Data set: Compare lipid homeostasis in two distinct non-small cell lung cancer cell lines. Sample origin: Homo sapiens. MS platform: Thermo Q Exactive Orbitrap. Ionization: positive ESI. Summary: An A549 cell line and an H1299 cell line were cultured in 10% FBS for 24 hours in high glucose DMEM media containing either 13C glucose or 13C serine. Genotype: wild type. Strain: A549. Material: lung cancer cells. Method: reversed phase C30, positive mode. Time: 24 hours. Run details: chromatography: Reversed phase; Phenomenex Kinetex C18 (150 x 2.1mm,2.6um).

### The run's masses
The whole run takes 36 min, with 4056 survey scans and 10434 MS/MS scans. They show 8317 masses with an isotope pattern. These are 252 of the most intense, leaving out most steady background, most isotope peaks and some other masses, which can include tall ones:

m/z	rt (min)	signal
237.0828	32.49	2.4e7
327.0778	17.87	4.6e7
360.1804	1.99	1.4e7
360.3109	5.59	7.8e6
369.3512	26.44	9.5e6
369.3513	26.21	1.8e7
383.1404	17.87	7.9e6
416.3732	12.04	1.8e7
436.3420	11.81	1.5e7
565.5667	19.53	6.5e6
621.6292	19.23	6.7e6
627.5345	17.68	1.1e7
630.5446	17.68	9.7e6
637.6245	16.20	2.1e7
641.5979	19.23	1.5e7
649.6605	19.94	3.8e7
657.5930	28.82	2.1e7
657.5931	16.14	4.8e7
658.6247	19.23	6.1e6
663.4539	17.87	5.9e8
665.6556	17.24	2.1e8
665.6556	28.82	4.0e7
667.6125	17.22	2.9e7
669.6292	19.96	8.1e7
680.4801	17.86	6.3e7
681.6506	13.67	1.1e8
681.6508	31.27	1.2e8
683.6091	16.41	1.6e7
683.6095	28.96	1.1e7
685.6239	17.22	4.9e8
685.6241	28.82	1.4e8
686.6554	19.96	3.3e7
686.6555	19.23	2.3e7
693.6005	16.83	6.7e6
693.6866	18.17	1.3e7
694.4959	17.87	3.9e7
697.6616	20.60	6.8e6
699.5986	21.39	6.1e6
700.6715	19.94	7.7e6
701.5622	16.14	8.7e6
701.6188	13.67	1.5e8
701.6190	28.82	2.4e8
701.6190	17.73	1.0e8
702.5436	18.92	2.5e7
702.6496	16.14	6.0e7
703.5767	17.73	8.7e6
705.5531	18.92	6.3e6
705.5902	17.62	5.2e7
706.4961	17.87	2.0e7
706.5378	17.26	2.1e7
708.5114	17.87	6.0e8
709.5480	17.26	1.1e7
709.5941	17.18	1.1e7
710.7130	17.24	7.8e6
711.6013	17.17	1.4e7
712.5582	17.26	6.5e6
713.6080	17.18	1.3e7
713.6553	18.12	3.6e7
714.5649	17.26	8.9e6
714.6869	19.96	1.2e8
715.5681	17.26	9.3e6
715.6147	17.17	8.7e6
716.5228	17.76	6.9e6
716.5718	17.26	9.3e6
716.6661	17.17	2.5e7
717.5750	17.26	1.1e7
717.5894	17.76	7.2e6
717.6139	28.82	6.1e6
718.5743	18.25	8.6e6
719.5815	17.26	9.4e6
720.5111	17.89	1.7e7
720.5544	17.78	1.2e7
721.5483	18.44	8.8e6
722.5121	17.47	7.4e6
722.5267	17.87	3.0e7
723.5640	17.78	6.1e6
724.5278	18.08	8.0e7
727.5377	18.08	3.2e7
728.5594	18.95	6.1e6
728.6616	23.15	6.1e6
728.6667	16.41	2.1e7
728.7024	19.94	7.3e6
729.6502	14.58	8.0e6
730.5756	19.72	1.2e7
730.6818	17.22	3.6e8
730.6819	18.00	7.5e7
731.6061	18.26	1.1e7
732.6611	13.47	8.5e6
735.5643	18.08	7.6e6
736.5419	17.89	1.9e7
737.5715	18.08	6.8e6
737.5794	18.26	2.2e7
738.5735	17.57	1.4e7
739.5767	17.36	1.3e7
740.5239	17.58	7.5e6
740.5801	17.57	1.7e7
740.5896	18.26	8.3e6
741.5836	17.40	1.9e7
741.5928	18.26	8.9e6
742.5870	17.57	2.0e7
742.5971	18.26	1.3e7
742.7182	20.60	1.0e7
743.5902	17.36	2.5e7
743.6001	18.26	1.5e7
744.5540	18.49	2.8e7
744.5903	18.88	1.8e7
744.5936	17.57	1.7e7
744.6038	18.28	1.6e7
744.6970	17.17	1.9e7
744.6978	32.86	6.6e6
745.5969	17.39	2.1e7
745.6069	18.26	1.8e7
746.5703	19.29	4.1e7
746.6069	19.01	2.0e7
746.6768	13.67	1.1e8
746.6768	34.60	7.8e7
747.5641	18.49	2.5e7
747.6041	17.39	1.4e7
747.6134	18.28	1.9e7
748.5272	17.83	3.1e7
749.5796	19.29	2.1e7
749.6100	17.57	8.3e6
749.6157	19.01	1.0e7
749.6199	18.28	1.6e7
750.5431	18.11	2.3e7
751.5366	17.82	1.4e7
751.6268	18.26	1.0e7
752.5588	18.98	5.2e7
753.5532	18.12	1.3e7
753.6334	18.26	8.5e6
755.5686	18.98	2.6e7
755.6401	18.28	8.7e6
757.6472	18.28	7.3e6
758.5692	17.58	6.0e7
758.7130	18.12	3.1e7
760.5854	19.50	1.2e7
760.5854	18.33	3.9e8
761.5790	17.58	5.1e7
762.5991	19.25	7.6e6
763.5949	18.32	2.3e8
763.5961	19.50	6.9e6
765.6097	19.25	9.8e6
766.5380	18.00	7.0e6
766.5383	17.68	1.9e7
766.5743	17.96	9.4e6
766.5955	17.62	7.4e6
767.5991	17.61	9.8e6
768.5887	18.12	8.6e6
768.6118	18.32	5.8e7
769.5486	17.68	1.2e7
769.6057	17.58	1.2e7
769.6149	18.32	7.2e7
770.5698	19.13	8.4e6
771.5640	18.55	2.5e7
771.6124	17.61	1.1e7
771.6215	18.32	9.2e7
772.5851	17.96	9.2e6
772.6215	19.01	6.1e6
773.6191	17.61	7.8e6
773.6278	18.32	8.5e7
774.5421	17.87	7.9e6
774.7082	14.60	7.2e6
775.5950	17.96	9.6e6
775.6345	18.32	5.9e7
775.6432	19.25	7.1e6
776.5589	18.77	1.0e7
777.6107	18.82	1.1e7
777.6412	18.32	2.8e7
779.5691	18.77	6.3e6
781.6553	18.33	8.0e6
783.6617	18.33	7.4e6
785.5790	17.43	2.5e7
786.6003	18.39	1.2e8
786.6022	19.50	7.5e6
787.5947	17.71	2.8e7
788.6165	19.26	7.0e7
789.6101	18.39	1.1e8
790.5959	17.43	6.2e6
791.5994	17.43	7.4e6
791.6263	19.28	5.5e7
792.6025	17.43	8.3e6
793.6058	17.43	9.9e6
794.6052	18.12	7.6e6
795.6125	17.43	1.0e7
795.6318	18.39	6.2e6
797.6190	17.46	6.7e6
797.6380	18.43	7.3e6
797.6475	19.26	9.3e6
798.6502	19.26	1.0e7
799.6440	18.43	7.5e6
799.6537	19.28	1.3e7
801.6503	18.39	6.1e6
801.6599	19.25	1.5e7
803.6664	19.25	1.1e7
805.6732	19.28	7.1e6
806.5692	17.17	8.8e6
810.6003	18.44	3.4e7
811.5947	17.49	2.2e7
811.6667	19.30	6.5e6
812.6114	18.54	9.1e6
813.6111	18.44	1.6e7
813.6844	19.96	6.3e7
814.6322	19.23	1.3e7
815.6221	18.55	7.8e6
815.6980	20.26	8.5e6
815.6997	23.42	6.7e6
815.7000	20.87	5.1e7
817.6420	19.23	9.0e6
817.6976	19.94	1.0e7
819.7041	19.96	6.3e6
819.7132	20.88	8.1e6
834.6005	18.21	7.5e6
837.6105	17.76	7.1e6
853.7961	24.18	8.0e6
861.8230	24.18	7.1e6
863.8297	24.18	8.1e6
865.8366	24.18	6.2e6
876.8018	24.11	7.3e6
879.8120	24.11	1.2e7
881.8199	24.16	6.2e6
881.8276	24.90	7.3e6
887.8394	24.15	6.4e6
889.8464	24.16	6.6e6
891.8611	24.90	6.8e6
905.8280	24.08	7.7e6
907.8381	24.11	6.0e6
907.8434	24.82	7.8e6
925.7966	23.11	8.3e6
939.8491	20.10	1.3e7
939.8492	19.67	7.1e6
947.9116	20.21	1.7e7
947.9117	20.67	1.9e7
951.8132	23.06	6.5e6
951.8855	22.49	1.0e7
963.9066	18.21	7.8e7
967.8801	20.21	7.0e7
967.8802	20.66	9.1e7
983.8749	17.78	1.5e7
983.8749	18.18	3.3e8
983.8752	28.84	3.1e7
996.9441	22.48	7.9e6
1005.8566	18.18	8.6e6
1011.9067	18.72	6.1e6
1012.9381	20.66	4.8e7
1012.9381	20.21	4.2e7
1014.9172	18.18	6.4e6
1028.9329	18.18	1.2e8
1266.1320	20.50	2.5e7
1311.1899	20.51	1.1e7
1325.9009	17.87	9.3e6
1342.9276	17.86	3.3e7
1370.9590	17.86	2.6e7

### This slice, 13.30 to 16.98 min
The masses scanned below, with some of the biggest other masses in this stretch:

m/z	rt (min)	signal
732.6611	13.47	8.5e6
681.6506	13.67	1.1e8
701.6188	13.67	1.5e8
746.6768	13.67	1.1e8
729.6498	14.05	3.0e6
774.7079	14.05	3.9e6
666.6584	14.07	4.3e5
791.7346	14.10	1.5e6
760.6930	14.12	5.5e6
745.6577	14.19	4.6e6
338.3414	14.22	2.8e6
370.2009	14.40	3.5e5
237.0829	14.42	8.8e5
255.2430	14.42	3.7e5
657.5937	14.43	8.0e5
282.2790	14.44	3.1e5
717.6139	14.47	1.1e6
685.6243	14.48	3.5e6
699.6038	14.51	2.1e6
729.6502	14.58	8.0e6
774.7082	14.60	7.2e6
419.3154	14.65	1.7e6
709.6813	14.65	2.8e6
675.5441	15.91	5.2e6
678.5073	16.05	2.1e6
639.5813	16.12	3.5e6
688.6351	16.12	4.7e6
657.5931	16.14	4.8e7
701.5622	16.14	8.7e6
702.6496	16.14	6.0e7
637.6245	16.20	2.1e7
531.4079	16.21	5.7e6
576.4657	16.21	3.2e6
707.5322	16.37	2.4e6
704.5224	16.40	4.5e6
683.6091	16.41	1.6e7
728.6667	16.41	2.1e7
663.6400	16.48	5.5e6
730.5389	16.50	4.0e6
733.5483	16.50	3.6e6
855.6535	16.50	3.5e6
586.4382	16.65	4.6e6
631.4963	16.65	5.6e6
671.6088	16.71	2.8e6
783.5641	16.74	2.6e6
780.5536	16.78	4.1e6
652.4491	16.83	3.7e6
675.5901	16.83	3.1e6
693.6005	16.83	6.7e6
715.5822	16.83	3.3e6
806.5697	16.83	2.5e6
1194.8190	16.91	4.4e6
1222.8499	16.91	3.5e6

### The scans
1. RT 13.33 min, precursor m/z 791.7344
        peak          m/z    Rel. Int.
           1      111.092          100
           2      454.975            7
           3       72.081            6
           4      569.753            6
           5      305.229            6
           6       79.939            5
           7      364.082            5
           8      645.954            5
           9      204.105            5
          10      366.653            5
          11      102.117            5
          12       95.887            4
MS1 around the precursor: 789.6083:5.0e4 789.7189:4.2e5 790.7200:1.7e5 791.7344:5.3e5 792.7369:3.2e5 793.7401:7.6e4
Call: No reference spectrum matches. No formula scored well. Small ions: 111.092 C6H11N2+, 72.081 C4H10N+.

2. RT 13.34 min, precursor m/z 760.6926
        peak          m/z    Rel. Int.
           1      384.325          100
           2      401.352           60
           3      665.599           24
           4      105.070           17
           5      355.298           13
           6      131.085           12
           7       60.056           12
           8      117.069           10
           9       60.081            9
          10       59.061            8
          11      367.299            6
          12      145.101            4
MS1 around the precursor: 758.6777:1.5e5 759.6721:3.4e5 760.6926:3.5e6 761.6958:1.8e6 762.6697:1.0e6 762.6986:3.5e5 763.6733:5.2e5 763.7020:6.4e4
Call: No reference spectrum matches. No formula scored well. Small ions: 131.085 C10H11+, 117.069 C9H9+, 105.070 C8H9+, 60.081 C3H10N+, 59.061 C2H7N2+.

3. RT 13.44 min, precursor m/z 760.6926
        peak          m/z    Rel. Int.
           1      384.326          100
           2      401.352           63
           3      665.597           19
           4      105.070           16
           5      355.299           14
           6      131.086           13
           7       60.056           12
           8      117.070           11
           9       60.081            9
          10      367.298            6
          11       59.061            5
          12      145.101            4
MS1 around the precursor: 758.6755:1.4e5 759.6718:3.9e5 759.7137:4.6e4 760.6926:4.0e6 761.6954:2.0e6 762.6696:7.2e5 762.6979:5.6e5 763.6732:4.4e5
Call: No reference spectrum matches. No formula scored well. Small ions: 131.086 C10H11+, 117.070 C9H9+, 105.070 C8H9+, 60.081 C3H10N+.

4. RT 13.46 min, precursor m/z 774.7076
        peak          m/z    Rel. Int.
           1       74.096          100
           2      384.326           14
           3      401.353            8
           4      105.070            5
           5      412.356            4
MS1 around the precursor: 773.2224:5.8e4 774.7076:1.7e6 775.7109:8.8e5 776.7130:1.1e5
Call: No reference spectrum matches. No formula scored well. Small ions: 105.070 C8H9+, 74.096 C4H12N+.

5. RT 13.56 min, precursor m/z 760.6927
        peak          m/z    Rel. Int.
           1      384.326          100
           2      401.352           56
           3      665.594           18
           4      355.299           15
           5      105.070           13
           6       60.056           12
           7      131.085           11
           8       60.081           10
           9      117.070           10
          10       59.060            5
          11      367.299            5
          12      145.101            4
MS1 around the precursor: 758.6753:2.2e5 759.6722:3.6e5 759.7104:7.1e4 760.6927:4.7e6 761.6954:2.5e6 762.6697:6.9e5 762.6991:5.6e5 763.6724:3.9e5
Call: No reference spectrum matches. No formula scored well. Small ions: 131.085 C10H11+, 117.070 C9H9+, 105.070 C8H9+, 60.081 C3H10N+.

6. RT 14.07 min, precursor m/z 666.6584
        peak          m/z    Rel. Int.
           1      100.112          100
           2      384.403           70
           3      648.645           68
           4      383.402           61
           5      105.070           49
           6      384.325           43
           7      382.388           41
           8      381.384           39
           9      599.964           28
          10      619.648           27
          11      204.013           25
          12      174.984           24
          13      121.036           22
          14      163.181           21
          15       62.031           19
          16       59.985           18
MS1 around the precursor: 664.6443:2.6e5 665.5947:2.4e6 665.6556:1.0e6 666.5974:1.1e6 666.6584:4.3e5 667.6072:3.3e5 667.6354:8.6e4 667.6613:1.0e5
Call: The ion is C42H85N2O3+. The selected precursor is its M+1 isotope peak. The spectrum may be mixed.

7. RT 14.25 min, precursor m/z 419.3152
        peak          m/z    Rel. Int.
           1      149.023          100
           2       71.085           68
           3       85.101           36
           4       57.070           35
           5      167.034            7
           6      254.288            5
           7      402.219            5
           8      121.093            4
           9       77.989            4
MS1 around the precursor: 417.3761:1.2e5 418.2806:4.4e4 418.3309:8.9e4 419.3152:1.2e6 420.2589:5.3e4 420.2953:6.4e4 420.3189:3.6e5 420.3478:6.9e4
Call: Ion C26H43O4+; neutral C26H42O4, RDBE 6; structure open.
Peak formulas, by exact mass: 57.070 = C4H9+; 71.085 = C5H11+; 85.101 = C6H13+; 149.023 = C8H5O3+; 167.034 = C8H7O4+

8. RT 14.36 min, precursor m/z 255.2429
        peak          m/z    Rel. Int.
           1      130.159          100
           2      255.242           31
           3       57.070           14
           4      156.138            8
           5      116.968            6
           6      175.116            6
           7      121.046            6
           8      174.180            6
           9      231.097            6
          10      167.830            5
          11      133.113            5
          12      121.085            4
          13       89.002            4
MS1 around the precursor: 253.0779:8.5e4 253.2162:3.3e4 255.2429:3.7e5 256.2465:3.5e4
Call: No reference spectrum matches. Candidate ion formulas, none certain: C15H31N2O+, score 0.60. If right, neutral C15H30N2O, [M+H]+. Assuming C15H31N2O+: fragments: 156.138 C9H18NO+, 130.159 C8H20N+, 57.070 C4H9+.

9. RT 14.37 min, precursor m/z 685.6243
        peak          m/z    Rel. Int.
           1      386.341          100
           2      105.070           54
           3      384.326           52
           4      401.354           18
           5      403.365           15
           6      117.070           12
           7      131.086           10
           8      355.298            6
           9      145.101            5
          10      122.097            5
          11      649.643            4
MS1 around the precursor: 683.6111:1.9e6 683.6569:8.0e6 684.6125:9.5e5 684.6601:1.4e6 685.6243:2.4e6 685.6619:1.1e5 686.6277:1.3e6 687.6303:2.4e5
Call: Best ion formula, uncertain: C44H81N2O3+.
Peak formulas, by exact mass: 105.070 = C8H9+; 117.070 = C9H9+; 122.097 = C8H12N+; 131.086 = C10H11+; 145.101 = C11H13+; 355.298 = C25H39O+; 384.326 = C26H42NO+; 386.341 = C26H44NO+; 401.354 = C26H45N2O+
Ranked candidates for C44H80N2O3 [M+H]+: CCCCCCCCCCCCCCCCCC(=O)NCc1cccc(CNC(=O)CCCCCCCCCCC(O)CCCCCC)c1: 0.15; CCCCCCCCCCCCCCCCCC(=O)NCc1ccc(CNC(=O)CCCCCCCCCCC(O)CCCCCC)cc1 (in silico): 0.04; something else: 0.81

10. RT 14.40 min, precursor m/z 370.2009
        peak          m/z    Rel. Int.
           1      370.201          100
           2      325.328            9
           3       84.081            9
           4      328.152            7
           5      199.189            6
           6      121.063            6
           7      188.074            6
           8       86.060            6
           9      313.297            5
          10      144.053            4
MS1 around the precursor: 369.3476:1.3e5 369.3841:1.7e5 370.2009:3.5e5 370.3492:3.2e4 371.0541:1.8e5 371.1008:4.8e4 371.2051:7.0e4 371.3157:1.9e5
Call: Best ion formula, uncertain: C22H28NO4+. This spectrum alone may not be enough to confirm it.

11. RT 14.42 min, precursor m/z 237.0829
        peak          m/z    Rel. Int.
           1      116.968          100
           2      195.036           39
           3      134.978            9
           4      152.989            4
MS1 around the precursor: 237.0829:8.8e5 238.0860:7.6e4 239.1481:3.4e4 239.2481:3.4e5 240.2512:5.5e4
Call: Likely inorganic or metal-containing ion.

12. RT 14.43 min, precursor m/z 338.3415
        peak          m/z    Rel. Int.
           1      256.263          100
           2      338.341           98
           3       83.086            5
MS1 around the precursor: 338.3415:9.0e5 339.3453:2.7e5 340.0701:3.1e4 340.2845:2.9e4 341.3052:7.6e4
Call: C22H44NO+; most likely C22H43NO as [M+H]+. No structure assigned.
Peak formulas, by exact mass: 83.086 = C6H11+; 256.263 = C16H34NO+; 338.341 = C22H44NO+ precursor
Ranked candidates for C22H43NO [M+H]+: N-cyclohexylhexadecanamide, CCCCCCCCCCCCCCCC(=O)NC1CCCCC1: 0.11; something else: 0.89

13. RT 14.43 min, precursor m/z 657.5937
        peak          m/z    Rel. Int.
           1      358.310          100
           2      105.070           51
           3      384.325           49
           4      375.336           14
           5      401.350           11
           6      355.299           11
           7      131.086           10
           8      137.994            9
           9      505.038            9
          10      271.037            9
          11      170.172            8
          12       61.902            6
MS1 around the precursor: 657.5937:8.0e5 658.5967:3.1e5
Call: Best ion formula, uncertain: C42H77N2O3+.
Peak formulas, by exact mass: 105.070 = C8H9+; 131.086 = C10H11+; 355.299 = C25H39O+; 358.310 = C24H40NO+; 375.336 = C24H43N2O+; 384.325 = C26H42NO+

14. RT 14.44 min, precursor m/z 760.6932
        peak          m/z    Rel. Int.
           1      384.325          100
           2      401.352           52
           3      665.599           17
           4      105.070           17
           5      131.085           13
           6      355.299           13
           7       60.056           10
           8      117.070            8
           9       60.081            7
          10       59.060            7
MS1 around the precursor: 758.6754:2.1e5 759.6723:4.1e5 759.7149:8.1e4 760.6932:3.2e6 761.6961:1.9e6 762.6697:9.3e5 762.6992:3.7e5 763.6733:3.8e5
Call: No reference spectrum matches. No formula scored well. Small ions: 131.085 C10H11+, 117.070 C9H9+, 105.070 C8H9+, 60.081 C3H10N+, 59.060 C2H7N2+.

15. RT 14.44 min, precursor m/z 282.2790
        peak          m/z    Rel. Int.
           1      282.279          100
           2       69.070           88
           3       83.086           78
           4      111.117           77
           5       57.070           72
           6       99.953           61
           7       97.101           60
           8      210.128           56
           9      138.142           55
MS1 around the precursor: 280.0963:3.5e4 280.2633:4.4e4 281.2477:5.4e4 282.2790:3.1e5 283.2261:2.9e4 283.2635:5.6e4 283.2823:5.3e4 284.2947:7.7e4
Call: The ion is C18H36NO+.
Peak formulas, by exact mass: 57.070 = C4H9+; 69.070 = C5H9+; 83.086 = C6H11+; 97.101 = C7H13+; 111.117 = C8H15+; 282.279 = C18H36NO+ precursor

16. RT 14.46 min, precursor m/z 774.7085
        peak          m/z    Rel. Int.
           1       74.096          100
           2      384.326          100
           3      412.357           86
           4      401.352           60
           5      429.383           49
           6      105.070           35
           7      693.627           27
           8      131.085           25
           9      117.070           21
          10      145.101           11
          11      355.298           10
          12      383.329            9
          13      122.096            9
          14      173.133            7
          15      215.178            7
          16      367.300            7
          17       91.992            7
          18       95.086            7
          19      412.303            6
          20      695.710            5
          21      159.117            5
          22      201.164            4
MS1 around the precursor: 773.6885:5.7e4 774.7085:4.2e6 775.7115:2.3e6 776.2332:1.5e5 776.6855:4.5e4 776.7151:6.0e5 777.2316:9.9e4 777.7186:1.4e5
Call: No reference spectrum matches. No formula scored well. Small ions: 173.133 C13H17+, 145.101 C11H13+, 131.085 C10H11+, 122.096 C8H12N+, 117.070 C9H9+, 105.070 C8H9+, 95.086 C7H11+, 74.096 C4H12N+.

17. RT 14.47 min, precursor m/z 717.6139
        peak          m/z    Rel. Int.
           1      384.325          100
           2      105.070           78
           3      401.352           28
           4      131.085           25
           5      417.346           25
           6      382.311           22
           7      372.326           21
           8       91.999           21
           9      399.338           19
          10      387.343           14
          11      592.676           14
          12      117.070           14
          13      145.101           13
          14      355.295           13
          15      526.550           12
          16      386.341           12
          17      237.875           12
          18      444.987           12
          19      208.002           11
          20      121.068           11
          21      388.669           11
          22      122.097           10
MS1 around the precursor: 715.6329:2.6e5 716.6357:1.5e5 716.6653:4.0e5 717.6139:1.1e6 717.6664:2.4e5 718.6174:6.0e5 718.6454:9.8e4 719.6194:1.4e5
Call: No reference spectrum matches. Candidate ion formulas, none certain: C44H81N2O5+, score 0.24. Small ions: 145.101 C11H13+, 131.085 C10H11+, 122.097 C8H12N+, 117.070 C9H9+, 105.070 C8H9+.

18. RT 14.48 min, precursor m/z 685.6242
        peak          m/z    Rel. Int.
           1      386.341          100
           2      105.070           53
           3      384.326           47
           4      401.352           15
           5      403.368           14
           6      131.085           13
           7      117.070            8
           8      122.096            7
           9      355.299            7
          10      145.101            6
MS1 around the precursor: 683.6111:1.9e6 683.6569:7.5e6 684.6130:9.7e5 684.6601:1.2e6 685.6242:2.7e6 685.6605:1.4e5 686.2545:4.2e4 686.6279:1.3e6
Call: C44H81N2O3+; most likely C44H80N2O3 as [M+H]+. No structure assigned. Likely class: Fatty Acyls.
Peak formulas, by exact mass: 105.070 = C8H9+; 117.070 = C9H9+; 122.096 = C8H12N+; 131.085 = C10H11+; 145.101 = C11H13+; 355.299 = C25H39O+; 384.326 = C26H42NO+; 386.341 = C26H44NO+; 401.352 = C26H45N2O+; 403.368 = C26H47N2O+

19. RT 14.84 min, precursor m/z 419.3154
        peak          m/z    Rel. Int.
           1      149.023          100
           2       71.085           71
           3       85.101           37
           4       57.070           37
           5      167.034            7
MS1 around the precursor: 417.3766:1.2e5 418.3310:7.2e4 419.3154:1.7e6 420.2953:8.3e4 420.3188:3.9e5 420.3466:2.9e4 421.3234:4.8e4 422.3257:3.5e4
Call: Level 4: C26H42O4 | [M+H]+.
Peak formulas, by exact mass: 57.070 = C4H9+; 71.085 = C5H11+; 85.101 = C6H13+; 149.023 = C8H5O3+; 167.034 = C8H7O4+

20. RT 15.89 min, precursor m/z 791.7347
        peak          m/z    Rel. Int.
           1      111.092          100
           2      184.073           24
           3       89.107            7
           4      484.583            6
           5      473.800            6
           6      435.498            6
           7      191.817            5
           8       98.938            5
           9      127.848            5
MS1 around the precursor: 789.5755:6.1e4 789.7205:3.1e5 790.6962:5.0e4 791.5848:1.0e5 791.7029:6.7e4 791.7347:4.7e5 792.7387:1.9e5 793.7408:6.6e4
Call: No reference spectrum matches. No formula scored well. Small ions: 111.092 C6H11N2+, 89.107 C4H13N2+.

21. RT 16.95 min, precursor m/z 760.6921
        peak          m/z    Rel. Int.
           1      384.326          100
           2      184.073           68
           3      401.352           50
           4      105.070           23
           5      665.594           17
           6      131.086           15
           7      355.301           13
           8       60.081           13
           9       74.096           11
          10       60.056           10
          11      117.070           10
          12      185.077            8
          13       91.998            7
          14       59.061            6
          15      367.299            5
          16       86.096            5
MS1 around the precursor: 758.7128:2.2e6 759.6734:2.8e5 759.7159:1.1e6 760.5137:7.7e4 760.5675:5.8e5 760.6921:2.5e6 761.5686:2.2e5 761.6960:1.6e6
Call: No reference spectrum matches. No formula scored well. Small ions: 131.086 C10H11+, 117.070 C9H9+, 105.070 C8H9+, 86.096 C5H12N+, 74.096 C4H12N+, 60.081 C3H10N+, 59.061 C2H7N2+.

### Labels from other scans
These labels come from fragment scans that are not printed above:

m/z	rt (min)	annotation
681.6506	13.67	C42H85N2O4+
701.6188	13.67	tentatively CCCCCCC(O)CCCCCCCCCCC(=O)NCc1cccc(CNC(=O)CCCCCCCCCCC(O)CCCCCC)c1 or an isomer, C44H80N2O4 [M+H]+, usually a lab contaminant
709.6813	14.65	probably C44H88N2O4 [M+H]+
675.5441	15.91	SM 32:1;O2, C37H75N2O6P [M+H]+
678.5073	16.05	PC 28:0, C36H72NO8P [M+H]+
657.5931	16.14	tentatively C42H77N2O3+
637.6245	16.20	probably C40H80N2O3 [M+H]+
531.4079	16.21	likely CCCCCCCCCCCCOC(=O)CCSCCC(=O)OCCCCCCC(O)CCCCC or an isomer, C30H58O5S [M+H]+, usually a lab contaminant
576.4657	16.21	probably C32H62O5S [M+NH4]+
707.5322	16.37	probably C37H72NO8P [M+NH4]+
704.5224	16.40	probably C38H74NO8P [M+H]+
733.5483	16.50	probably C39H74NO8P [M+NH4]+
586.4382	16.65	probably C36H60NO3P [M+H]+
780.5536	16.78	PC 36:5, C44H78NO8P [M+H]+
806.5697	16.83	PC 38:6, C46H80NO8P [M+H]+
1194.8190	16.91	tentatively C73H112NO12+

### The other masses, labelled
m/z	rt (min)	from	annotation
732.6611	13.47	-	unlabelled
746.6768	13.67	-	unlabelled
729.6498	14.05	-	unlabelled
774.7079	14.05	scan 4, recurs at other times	unlabelled (perhaps background, or a peak's tail)
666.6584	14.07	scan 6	perhaps an isotope peak of C42H85N2O3+
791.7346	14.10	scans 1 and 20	unlabelled
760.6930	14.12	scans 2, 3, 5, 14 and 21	unlabelled
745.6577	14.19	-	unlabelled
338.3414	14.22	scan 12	probably C22H43NO [M+H]+
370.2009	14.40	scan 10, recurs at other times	tentatively C22H28NO4+ (perhaps background, or a peak's tail)
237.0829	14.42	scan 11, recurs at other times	probably an inorganic or metal-containing ion (perhaps background, or a peak's tail)
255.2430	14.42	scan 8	unlabelled
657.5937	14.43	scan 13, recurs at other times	tentatively C42H77N2O3+ (perhaps background, or a peak's tail)
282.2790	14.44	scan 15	C18H36NO+
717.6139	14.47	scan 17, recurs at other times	unlabelled (perhaps background, or a peak's tail)
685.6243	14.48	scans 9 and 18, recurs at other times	probably C44H80N2O3 [M+H]+ (perhaps background, or a peak's tail)
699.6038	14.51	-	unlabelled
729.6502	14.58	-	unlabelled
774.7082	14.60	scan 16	unlabelled
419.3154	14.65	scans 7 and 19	probably C26H42O4 [M+H]+
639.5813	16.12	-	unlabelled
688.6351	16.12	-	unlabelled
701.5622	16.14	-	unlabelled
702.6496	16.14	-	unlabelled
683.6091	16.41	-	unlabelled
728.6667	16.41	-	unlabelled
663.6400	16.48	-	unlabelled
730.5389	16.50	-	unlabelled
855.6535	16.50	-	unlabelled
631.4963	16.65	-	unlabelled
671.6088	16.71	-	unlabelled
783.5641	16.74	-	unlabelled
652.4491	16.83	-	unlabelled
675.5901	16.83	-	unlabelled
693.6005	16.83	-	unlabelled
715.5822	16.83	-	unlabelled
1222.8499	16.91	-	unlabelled